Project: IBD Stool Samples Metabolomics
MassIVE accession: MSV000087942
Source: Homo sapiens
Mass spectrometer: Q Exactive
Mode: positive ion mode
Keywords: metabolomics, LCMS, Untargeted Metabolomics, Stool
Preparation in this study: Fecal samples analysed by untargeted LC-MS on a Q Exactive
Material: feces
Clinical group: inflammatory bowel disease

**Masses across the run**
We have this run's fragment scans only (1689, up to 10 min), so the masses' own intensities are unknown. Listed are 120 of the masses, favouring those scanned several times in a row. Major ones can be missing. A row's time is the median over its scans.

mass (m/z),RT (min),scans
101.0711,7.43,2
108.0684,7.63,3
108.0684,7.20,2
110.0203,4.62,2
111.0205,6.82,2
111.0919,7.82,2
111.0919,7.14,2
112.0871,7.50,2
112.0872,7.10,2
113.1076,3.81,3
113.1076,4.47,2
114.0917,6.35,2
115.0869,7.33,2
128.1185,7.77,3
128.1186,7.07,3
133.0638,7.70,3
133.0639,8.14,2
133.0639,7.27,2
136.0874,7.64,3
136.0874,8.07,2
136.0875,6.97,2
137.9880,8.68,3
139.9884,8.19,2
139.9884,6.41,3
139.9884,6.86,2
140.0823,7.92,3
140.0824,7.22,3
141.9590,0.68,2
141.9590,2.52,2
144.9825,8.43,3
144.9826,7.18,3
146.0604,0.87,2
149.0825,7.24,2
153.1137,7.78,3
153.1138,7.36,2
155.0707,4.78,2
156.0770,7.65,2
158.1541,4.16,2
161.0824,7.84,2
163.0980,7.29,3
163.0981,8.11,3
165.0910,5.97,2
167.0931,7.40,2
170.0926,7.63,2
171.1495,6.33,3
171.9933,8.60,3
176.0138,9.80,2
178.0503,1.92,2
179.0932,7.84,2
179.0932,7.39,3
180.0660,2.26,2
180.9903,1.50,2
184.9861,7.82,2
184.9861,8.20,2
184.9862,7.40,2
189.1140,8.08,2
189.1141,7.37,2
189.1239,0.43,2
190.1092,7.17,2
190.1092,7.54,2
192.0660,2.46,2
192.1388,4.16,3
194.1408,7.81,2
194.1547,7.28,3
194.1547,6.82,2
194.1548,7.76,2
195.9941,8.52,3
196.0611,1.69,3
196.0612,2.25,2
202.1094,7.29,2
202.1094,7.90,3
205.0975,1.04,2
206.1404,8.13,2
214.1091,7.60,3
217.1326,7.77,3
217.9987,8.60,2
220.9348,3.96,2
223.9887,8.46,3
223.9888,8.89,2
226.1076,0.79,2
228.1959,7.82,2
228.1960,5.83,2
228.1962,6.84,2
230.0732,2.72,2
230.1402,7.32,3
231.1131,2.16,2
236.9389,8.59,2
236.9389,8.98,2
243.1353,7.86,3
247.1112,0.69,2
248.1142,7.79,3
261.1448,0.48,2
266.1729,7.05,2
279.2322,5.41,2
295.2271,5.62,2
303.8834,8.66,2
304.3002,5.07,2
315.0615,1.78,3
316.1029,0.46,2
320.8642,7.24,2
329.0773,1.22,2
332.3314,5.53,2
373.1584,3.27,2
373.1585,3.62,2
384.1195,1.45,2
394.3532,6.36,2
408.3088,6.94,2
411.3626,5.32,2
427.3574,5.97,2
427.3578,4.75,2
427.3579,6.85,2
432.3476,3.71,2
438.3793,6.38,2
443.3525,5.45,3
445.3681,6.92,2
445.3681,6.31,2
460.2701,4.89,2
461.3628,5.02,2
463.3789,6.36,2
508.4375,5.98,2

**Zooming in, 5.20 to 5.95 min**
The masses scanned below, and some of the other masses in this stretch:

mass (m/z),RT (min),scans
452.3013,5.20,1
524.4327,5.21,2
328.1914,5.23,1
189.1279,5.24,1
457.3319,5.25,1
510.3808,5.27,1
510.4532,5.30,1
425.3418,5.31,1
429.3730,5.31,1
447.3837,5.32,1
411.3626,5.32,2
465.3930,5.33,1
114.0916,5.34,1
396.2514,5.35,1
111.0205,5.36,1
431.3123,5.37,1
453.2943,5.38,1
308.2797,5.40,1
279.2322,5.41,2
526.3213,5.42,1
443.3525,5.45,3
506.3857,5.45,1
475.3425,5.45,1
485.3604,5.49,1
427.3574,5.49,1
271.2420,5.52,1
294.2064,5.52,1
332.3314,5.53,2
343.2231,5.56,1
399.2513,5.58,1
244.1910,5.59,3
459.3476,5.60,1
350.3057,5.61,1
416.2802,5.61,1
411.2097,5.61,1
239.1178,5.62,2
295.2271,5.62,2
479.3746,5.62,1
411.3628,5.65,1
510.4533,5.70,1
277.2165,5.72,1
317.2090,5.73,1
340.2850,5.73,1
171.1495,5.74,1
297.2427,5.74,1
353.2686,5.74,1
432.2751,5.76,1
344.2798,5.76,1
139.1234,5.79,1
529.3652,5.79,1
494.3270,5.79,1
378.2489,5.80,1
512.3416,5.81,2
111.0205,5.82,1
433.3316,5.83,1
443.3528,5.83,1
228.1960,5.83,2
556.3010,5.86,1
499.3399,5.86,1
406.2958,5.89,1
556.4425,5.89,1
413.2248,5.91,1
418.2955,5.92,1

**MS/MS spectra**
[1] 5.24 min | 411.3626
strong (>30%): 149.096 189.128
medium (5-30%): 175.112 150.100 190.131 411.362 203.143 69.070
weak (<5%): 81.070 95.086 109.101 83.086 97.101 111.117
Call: Tentatively CC(C)=CCCC(C)CCCC(C)=CCCC1(C)CCc2cc(C)c(C)c(C)c2O1 or a related isomer (C29H46O, [M+H]+). Class: Prenol lipids.
Assigned peaks:
  69.070 C5H9+
  149.096 C10H13O+
  175.112 C12H15O+
  189.128 C13H17O+
  203.143 C14H19O+
  411.362 precursor
Possible structures (probability):
  CC(C)=CCCC(C)CCCC(C)=CCCC1(C)CCc2cc(C)c(C)c(C)c2O1 as [M+H]+: 0.09
  CC(C)=CCCC(C)CCCC(C)CCCC1(C)CCc2c(C)c(O)c(C)c(C)c2O1 as [M+H-H2O]+: 0.06
  CC(C)=CCCC(C)CCCC(C)=CCCC1(C)CCc2c(C)cc(C)c(C)c2O1 as [M+H]+ (in silico): 0.03
  not listed: 0.82

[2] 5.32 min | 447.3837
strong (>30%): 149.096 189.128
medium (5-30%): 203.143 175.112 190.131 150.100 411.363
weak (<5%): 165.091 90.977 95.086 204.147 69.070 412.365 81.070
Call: Ion C29H51O3+, likely [M+H]+ of C29H50O3; structure open. Class: Prenol lipids.
Assigned peaks:
  149.096 C10H13O+
  175.112 C12H15O+
  189.128 C13H17O+
  203.143 C14H19O+
  411.363 C29H47O+ (2 H2O lost)
Possible structures for C29H50O3 [M+H]+ (probability):
  13-hydroxy-alpha-tocopherol, Cc1c(C)c2c(c(C)c1O)CCC(C)(CCCC(C)CCCC(C)CCCC(C)CO)O2: 0.07
  Cc1c(C)c2c(c(C)c1O)CCC(C)(CCCC(C)CCCC(C)CCCC(C)(C)O)O2: 0.05
  Tocopherylquinone, CC1=C(C)C(=O)C(CCC(C)(O)CCCC(C)CCCC(C)CCCC(C)C)=C(C)C1=O: 0.03
  not listed: 0.85

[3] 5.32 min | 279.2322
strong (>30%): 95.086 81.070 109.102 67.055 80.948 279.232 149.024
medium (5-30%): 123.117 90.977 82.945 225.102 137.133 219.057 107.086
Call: Ion formula C18H31O2+; adduct and structure open. Class: Fatty Acyls.
Assigned peaks:
  67.055 C5H7+
  81.070 C6H9+ (C12H22O2 lost)
  95.086 C7H11+ (C11H20O2 lost)
  107.086 C8H11+ (C10H20O2 lost)
  109.102 C8H13+ (C10H18O2 lost)
  123.117 C9H15+ (C9H16O2 lost)
  137.133 C10H17+ (C8H14O2 lost)
  279.232 precursor

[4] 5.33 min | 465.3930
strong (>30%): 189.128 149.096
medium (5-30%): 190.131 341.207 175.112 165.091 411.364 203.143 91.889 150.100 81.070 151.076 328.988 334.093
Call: Ion C29H53O4+, likely [M+H]+ of C29H52O4; structure open.
Assigned peaks:
  81.070 C6H9+
  149.096 C10H13O+
  151.076 C9H11O2+
  165.091 C10H13O2+
  175.112 C12H15O+
  189.128 C13H17O+
  203.143 C14H19O+
  411.364 C29H47O+ (3 H2O lost)

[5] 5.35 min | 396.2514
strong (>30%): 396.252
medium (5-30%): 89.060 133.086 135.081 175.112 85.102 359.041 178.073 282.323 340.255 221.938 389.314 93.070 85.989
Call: Ion C23H35NNaO3+, likely [M+Na]+ of C23H35NO3; structure open. Class: Phenols. This ion alone may not settle the call.
Assigned peaks:
  85.102 C6H13+
  93.070 C7H9+
  135.081 C9H11O+
  175.112 C12H15O+
  396.252 precursor

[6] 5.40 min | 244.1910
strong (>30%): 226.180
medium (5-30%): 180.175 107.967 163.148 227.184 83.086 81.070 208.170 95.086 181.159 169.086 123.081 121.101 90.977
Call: Ion C13H26NO3+, likely [M+H]+ of C13H25NO3; structure open. Class: Fatty Acyls.
Assigned peaks:
  81.070 C6H9+ (C7H17NO3 lost)
  83.086 C6H11+ (C7H15NO3 lost)
  95.086 C7H11+ (C6H15NO3 lost)
  121.101 C9H13+
  123.081 C8H11O+
  163.148 C12H19+
  180.175 C12H22N+ (CH2O2 + H2O lost)
  181.159 C12H21O+ (CH5NO2 lost)
  208.170 C13H22NO+ (2 H2O lost)
  226.180 C13H24NO2+ (H2O lost)
Possible structures for C13H25NO3 [M+H]+ (probability):
  13-amino-13-oxotridecanoic acid, NC(=O)CCCCCCCCCCCC(=O)O (in silico): 0.21
  not listed: 0.79

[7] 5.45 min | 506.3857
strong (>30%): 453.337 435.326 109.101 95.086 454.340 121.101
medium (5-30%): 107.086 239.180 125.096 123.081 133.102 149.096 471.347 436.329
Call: Ion C30H52NO5+, likely [M+NH4]+ of C30H48O5; structure open.
Assigned peaks:
  95.086 C7H11+
  107.086 C8H11+
  109.101 C8H13+
  121.101 C9H13+
  123.081 C8H11O+
  125.096 C8H13O+
  133.102 C10H13+
  149.096 C10H13O+
  239.180 C18H23+
  435.326 C30H43O2+
  453.337 C30H45O3+ (2 H2O + NH3 lost)
  471.347 C30H47O4+ (H2O + NH3 lost)
Possible structures for C30H48O5 [M+NH4]+ (probability):
  CC1CC2OC3(OC2C(C)(C)O)C1C1(C)CCC24CC25CCC(O)C(C)(C)C5CCC4C1(C)C3O: 0.15
  CC1CC(C2OC2(C)C)OC2(O)C1C1(C)CCC34CC35CCC(O)C(C)(C)C5CCC4C1(C)C2O: 0.05
  CC1CC2OC3(OC(C)(C)C2O)C1C1(C)CCC24CC25CCC(O)C(C)(C)C5CCC4C1(C)C3O: 0.04
  not listed: 0.76

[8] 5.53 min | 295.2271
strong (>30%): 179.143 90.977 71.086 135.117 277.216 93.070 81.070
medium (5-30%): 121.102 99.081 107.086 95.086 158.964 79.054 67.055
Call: Ion C18H31O3+, likely [M+H]+ of C18H30O3; structure open.
Assigned peaks:
  67.055 C5H7+
  71.086 C5H11+
  79.054 C6H7+
  81.070 C6H9+
  93.070 C7H9+
  95.086 C7H11+
  99.081 C6H11O+ (C12H20O2 lost)
  107.086 C8H11+ (C10H20O3 lost)
  121.102 C9H13+ (C9H18O3 lost)
  135.117 C10H15+ (C8H16O3 lost)
  179.143 C12H19O+ (C6H12O2 lost)
  277.216 C18H29O2+ (H2O lost)

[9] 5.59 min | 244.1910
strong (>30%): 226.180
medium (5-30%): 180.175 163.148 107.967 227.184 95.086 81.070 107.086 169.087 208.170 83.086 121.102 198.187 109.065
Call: Ion C13H26NO3+, likely [M+H]+ of C13H25NO3; structure open. Class: Fatty Acyls.
Assigned peaks:
  81.070 C6H9+ (C7H17NO3 lost)
  83.086 C6H11+ (C7H15NO3 lost)
  95.086 C7H11+ (C6H15NO3 lost)
  107.086 C8H11+
  109.065 C7H9O+
  121.102 C9H13+
  163.148 C12H19+
  180.175 C12H22N+ (CH2O2 + H2O lost)
  198.187 C12H24NO+ (CH2O2 lost)
  208.170 C13H22NO+ (2 H2O lost)
  226.180 C13H24NO2+ (H2O lost)
Possible structures for C13H25NO3 [M+H]+ (probability):
  13-amino-13-oxotridecanoic acid, NC(=O)CCCCCCCCCCCC(=O)O (in silico): 0.21
  not listed: 0.79

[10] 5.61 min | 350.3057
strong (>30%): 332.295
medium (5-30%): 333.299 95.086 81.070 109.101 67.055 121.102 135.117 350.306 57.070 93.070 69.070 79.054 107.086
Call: Ion formula C22H40NO2+; adduct and structure open.
Assigned peaks:
  57.070 C4H9+
  67.055 C5H7+
  69.070 C5H9+
  79.054 C6H7+
  81.070 C6H9+
  93.070 C7H9+
  95.086 C7H11+
  107.086 C8H11+
  109.101 C8H13+
  121.102 C9H13+
  135.117 C10H15+
  332.295 C22H38NO+ (H2O lost)
  350.306 precursor

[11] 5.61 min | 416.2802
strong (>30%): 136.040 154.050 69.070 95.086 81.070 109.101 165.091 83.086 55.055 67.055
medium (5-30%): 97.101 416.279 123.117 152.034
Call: Ion C25H38NO4+, likely [M+H]+ of C25H37NO4; structure open. Class: Benzene and substituted derivatives.
Assigned peaks:
  55.055 C4H7+
  67.055 C5H7+
  69.070 C5H9+
  81.070 C6H9+
  83.086 C6H11+
  95.086 C7H11+
  97.101 C7H13+
  109.101 C8H13+
  123.117 C9H15+
  136.040 C7H6NO2+
  152.034 C7H6NO3+
  154.050 C7H8NO3+
  165.091 C10H13O2+
  416.279 precursor

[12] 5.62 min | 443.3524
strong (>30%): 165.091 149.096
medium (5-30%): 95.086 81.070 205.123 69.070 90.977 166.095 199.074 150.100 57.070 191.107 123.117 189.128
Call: Ion formula C29H47O3+; adduct and structure open. Class: Prenol lipids.
Assigned peaks:
  57.070 C4H9+
  69.070 C5H9+
  81.070 C6H9+
  95.086 C7H11+
  123.117 C9H15+
  149.096 C10H13O+
  165.091 C10H13O2+
  189.128 C13H17O+
  191.107 C12H15O2+
  205.123 C13H17O2+

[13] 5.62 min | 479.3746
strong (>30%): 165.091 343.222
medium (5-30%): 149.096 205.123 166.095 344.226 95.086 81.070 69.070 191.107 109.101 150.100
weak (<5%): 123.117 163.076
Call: Ion C29H51O5+, likely [M+H]+ of C29H50O5; structure open. Class: Prenol lipids.
Assigned peaks:
  69.070 C5H9+
  81.070 C6H9+
  95.086 C7H11+
  109.101 C8H13+
  123.117 C9H15+
  149.096 C10H13O+
  165.091 C10H13O2+
  191.107 C12H15O2+
  205.123 C13H17O2+
Possible structures for C29H50O5 [M+H]+ (probability):
  Cc1c(C)c2c(c(C)c1O)CCC(C)(CCCC(C)CCCC(C)(O)CCC(O)C(C)(C)O)O2: 0.28
  Cc1c(C)c2c(c(C)c1O)CCC(C)(CCCC(CO)CCCC(CO)CCCC(C)CO)O2: 0.08
  CCC(O)C(O)CCC(C)(O)CCCC(C)CCCC1(C)CCc2c(C)c(O)c(C)c(C)c2O1: 0.07
  not listed: 0.57

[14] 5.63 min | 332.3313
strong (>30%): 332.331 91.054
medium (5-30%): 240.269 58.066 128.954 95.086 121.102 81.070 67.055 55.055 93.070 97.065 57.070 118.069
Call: Ion formula C23H42N+; adduct and structure open. Class: Benzene and substituted derivatives.
Assigned peaks:
  55.055 C4H7+
  57.070 C4H9+
  58.066 C3H8N+
  67.055 C5H7+
  81.070 C6H9+
  91.054 C7H7+
  93.070 C7H9+
  95.086 C7H11+
  121.102 C9H13+
  240.269 C16H34N+ (C7H8 lost)
  332.331 precursor

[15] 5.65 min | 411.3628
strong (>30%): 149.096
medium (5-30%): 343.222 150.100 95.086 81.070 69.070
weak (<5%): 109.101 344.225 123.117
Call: Tentatively CC(C)=CCCC(C)CCCC(C)=CCCC1(C)CCc2cc(C)c(C)c(C)c2O1 or a related isomer (C29H46O, [M+H]+). Class: Prenol lipids.
Assigned peaks:
  69.070 C5H9+
  81.070 C6H9+
  95.086 C7H11+
  149.096 C10H13O+
Possible structures for C29H46O [M+H]+ (probability):
  CC(C)=CCCC(C)CCCC(C)=CCCC1(C)CCc2cc(C)c(C)c(C)c2O1: 0.27
  CC(C)=CCCC(C)=CCCC(C)CCCC1(C)CCc2c(C)cc(C)c(C)c2O1 (in silico): 0.13
  not listed: 0.60

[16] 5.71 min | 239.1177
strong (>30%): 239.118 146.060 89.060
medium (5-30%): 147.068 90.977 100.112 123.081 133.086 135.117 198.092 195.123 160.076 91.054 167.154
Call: Best ion formula, uncertain: C15H15N2O+. A better scan would help confirm this.

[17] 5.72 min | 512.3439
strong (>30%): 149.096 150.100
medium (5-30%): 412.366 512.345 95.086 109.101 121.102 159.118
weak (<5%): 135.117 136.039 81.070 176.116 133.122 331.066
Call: By mass alone: 159.118 C12H15+, 149.096 C10H13O+, 121.102 C9H13+, 109.101 C8H13+, 95.086 C7H11+. No formula scored well. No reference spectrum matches.

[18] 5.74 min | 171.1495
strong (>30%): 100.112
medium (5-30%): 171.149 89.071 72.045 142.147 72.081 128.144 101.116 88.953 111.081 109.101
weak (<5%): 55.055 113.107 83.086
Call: Ion C9H19N2O+, likely [M+H]+ of C9H18N2O; structure open.
Assigned peaks:
  55.055 C4H7+ (C5H12N2O lost)
  72.045 C3H6NO+ (C6H13N lost)
  72.081 C4H10N+ (C5H9NO lost)
  89.071 C3H9N2O+ (C6H10 lost)
  100.112 C6H14N+ (C3H5NO lost)
  109.101 C8H13+ (CH6N2O lost)
  111.081 C7H11O+ (C2H8N2 lost)
  113.107 C6H13N2+ (C3H6O lost)
  128.144 C8H18N+ (HNCO lost)
  171.149 precursor
Possible structures for C9H18N2O [M+H]+ (probability):
  3-amino-N-cyclohexylpropanamide, NCCC(=O)NC1CCCCC1: 0.04
  1-Cyclohexyl-3-ethylurea, CCNC(=O)NC1CCCCC1: 0.04
  2-amino-N-cyclohexylpropanamide, CC(N)C(=O)NC1CCCCC1: 0.03
  not listed: 0.89

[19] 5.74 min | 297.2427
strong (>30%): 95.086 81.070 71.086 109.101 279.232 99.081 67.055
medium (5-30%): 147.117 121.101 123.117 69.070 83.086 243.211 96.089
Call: Ion formula C18H33O3+; adduct and structure open.
Assigned peaks:
  67.055 C5H7+
  69.070 C5H9+
  71.086 C5H11+
  81.070 C6H9+
  83.086 C6H11+
  95.086 C7H11+
  99.081 C6H11O+ (C12H22O2 lost)
  109.101 C8H13+ (C10H20O3 lost)
  121.101 C9H13+ (C9H20O3 lost)
  123.117 C9H15+ (C9H18O3 lost)
  147.117 C11H15+
  243.211 C18H27+ (3 H2O lost)
  279.232 C18H31O2+ (H2O lost)

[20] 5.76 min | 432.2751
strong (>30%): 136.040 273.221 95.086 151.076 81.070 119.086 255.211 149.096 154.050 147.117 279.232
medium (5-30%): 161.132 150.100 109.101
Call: Best ion formula, uncertain: C25H38NO5+.
Assigned peaks:
  81.070 C6H9+
  95.086 C7H11+
  109.101 C8H13+
  119.086 C9H11+
  136.040 C7H6NO2+
  147.117 C11H15+
  149.096 C10H13O+
  151.076 C9H11O2+
  154.050 C7H8NO3+
  161.132 C12H17+
  255.211 C19H27+ (C6H11NO5 lost)
  273.221 C19H29O+ (C6H9NO4 lost)
  279.232 C18H31O2+ (C7H7NO3 lost)

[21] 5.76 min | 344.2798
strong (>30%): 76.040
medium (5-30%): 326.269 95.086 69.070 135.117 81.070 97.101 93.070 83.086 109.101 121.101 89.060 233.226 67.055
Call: Ion formula C19H38NO4+; adduct and structure open. Class: Carboxylic acids and derivatives.
Assigned peaks:
  67.055 C5H7+
  69.070 C5H9+
  76.040 C2H6NO2+
  81.070 C6H9+
  83.086 C6H11+
  93.070 C7H9+
  95.086 C7H11+
  97.101 C7H13+
  109.101 C8H13+
  121.101 C9H13+
  135.117 C10H15+
  233.226 C17H29+
  326.269 C19H36NO3+ (H2O lost)

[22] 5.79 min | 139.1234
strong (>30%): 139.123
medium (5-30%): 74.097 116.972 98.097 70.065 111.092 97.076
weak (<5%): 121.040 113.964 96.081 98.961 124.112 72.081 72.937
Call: Best ion formula, uncertain: C8H15N2+. A better scan would help confirm this.
Assigned peaks:
  70.065 C4H8N+ (C4H7N lost)
  72.081 C4H10N+ (C4H5N lost)
  74.097 C4H12N+ (C4H3N lost)
  96.081 C6H10N+ (C2H5N lost)
  97.076 C5H9N2+ (C3H6 lost)
  98.097 C6H12N+ (C2H3N lost)
  111.092 C6H11N2+ (C2H4 lost)
  139.123 precursor

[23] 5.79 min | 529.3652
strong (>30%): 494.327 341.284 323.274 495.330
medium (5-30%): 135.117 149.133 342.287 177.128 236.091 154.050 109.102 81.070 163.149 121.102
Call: Ion C31H49N2O5+, likely [M+NH4]+ of C31H45NO5; structure open. Class: Steroids and steroid derivatives.
Assigned peaks:
  81.070 C6H9+
  109.102 C8H13+
  121.102 C9H13+
  135.117 C10H15+
  149.133 C11H17+
  154.050 C7H8NO3+
  163.149 C12H19+
  177.128 C12H17O+
  236.091 C12H14NO4+
  323.274 C24H35+
  341.284 C24H37O+ (C7H12N2O4 lost)
  494.327 C31H44NO4+ (H2O + NH3 lost)
Possible structures for C31H45NO5 [M+NH4]+ (probability):
  CC(CCC(=O)Nc1ccc(O)c(C(=O)O)c1)C1CCC2C3CCC4CC(O)CCC4(C)C3CCC12C (in silico): 0.15
  CC(CCC(=O)Nc1ccc(O)c(C(=O)O)c1)C1CCC2C3C(O)CC4CCCCC4(C)C3CCC12C: 0.06
  not listed: 0.79

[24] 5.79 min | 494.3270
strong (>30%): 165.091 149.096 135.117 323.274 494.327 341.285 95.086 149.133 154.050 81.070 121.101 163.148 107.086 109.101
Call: Appears at about the same time as scan 23, and together they fit one molecule, C31H45NO5, as [M+NH4]+ there and [M+H-H2O]+ here. The ion is then C31H44NO4+.
Assigned peaks:
  81.070 C6H9+
  95.086 C7H11+
  107.086 C8H11+
  109.101 C8H13+
  121.101 C9H13+
  135.117 C10H15+
  149.096 C10H13O+
  149.133 C11H17+
  154.050 C7H8NO3+
  163.148 C12H19+
  165.091 C10H13O2+
  323.274 C24H35+ (C7H9NO4 lost)
  341.285 C24H37O+ (C7H7NO3 lost)
  494.327 precursor

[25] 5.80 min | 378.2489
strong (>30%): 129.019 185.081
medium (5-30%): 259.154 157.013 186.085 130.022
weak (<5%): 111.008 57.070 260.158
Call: Tributyl citrate, C18H32O7, [M+NH4]+, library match (level 2). SMILES CCCCOC(=O)CC(O)(CC(=O)OCCCC)C(=O)OCCCC. Class: Organic acids and derivatives / Carboxylic acids and derivatives.
Assigned peaks:
  57.070 C4H9+ (piece *CCCC)
  111.008 C5H3O3+
  129.019 C5H5O4+
  157.013 C6H5O5+
  185.081 C9H13O4+
  259.154 C13H23O5+ (C5H13NO2 lost)

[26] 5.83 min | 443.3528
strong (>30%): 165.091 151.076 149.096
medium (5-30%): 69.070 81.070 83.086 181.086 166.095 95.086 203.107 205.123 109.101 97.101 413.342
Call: Ion formula C29H47O3+; adduct and structure open. Class: Prenol lipids.
Assigned peaks:
  69.070 C5H9+
  81.070 C6H9+
  83.086 C6H11+
  95.086 C7H11+
  97.101 C7H13+
  109.101 C8H13+
  149.096 C10H13O+
  151.076 C9H11O2+
  165.091 C10H13O2+
  181.086 C10H13O3+
  203.107 C13H15O2+
  205.123 C13H17O2+
  413.342 C28H45O2+ (CH2O lost)

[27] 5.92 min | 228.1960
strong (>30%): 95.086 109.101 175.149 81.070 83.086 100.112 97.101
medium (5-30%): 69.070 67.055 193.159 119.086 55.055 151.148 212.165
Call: Ion formula C13H26NO2+; adduct and structure open. Class: Fatty Acyls.
Assigned peaks:
  55.055 C4H7+ (C9H19NO2 lost)
  67.055 C5H7+ (C8H19NO2 lost)
  69.070 C5H9+ (C8H17NO2 lost)
  81.070 C6H9+ (C7H17NO2 lost)
  83.086 C6H11+ (C7H15NO2 lost)
  95.086 C7H11+ (C6H15NO2 lost)
  97.101 C7H13+ (C6H13NO2 lost)
  100.112 C6H14N+ (C7H12O2 lost)
  109.101 C8H13+ (C5H13NO2 lost)
  119.086 C9H11+
  151.148 C11H19+ (C2H7NO2 lost)
  175.149 C13H19+ (2 H2O + NH3 lost)
  193.159 C13H21O+ (H2O + NH3 lost)
  212.165 C12H22NO2+ (CH4 lost)

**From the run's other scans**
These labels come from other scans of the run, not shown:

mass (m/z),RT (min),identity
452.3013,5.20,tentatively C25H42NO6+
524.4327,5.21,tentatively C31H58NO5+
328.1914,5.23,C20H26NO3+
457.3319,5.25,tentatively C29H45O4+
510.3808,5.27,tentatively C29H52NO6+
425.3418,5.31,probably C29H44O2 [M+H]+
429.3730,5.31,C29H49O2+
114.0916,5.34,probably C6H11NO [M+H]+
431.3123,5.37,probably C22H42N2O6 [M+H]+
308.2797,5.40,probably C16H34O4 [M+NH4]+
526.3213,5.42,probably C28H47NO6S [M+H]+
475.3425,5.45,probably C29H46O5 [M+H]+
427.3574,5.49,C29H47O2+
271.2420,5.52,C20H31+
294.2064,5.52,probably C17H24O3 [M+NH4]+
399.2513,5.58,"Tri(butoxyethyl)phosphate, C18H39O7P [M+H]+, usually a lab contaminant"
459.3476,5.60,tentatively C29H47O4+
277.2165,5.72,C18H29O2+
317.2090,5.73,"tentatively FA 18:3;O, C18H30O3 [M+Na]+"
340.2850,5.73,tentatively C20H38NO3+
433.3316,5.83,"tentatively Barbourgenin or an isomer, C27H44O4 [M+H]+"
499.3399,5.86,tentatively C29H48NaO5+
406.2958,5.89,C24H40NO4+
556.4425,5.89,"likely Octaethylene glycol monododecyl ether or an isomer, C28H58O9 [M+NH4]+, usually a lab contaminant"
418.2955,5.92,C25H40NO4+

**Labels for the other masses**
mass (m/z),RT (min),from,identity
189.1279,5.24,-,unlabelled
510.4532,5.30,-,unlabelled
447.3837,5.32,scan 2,probably C29H50O3 [M+H]+
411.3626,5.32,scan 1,"tentatively CC(C)=CCCC(C)CCCC(C)=CCCC1(C)CCc2cc(C)c(C)c(C)c2O1 or an isomer, C29H46O [M+H]+"
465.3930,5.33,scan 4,probably C29H52O4 [M+H]+
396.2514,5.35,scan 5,probably C23H35NO3 [M+Na]+
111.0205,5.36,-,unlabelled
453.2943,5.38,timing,probably [M+Na]+ of the molecule that gives 431.3123 (C22H42N2O6)
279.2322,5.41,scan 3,C18H31O2+
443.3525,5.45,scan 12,C29H47O3+
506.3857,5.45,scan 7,probably C30H48O5 [M+NH4]+
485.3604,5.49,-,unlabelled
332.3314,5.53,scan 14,C23H42N+
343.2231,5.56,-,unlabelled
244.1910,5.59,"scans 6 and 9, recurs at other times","probably C13H25NO3 [M+H]+ (perhaps background, or a peak's tail)"
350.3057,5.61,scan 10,C22H40NO2+
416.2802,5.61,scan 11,probably C25H37NO4 [M+H]+
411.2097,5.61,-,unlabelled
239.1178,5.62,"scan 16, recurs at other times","tentatively C15H15N2O+ (perhaps background, or a peak's tail)"
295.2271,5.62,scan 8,probably C18H30O3 [M+H]+
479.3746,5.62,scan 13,probably C29H50O5 [M+H]+
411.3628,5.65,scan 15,"tentatively CC(C)=CCCC(C)CCCC(C)=CCCC1(C)CCc2cc(C)c(C)c(C)c2O1 or an isomer, C29H46O [M+H]+"
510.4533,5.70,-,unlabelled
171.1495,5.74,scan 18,probably C9H18N2O [M+H]+
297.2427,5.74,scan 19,C18H33O3+
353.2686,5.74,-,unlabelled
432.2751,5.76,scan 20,tentatively C25H38NO5+
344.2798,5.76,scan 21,C19H38NO4+
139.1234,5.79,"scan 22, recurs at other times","tentatively C8H15N2+ (perhaps background, or a peak's tail)"
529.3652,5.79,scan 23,probably C31H45NO5 [M+NH4]+
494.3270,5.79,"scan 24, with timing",probably [M+H-H2O]+ of the molecule that gives 529.3652 (C31H45NO5)
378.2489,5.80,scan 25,"putatively Tributyl citrate, C18H32O7 [M+NH4]+, usually a lab contaminant"
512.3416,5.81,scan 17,unlabelled
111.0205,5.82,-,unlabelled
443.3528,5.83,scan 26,C29H47O3+
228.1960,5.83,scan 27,C13H26NO2+
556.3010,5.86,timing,probably [M+2Na-H]+ of the molecule that gives 529.3652 (C31H45NO5)
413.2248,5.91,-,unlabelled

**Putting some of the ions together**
- At 5.37 min, 2 masses probably come from one molecule, C22H42N2O6: 431.3123 [M+H]+ and 453.2943 [M+Na]+.
- At 5.79 min, 3 masses probably come from one molecule, C31H45NO5: 529.3652 [M+NH4]+, 494.3270 [M+H-H2O]+ and 556.3010 [M+2Na-H]+.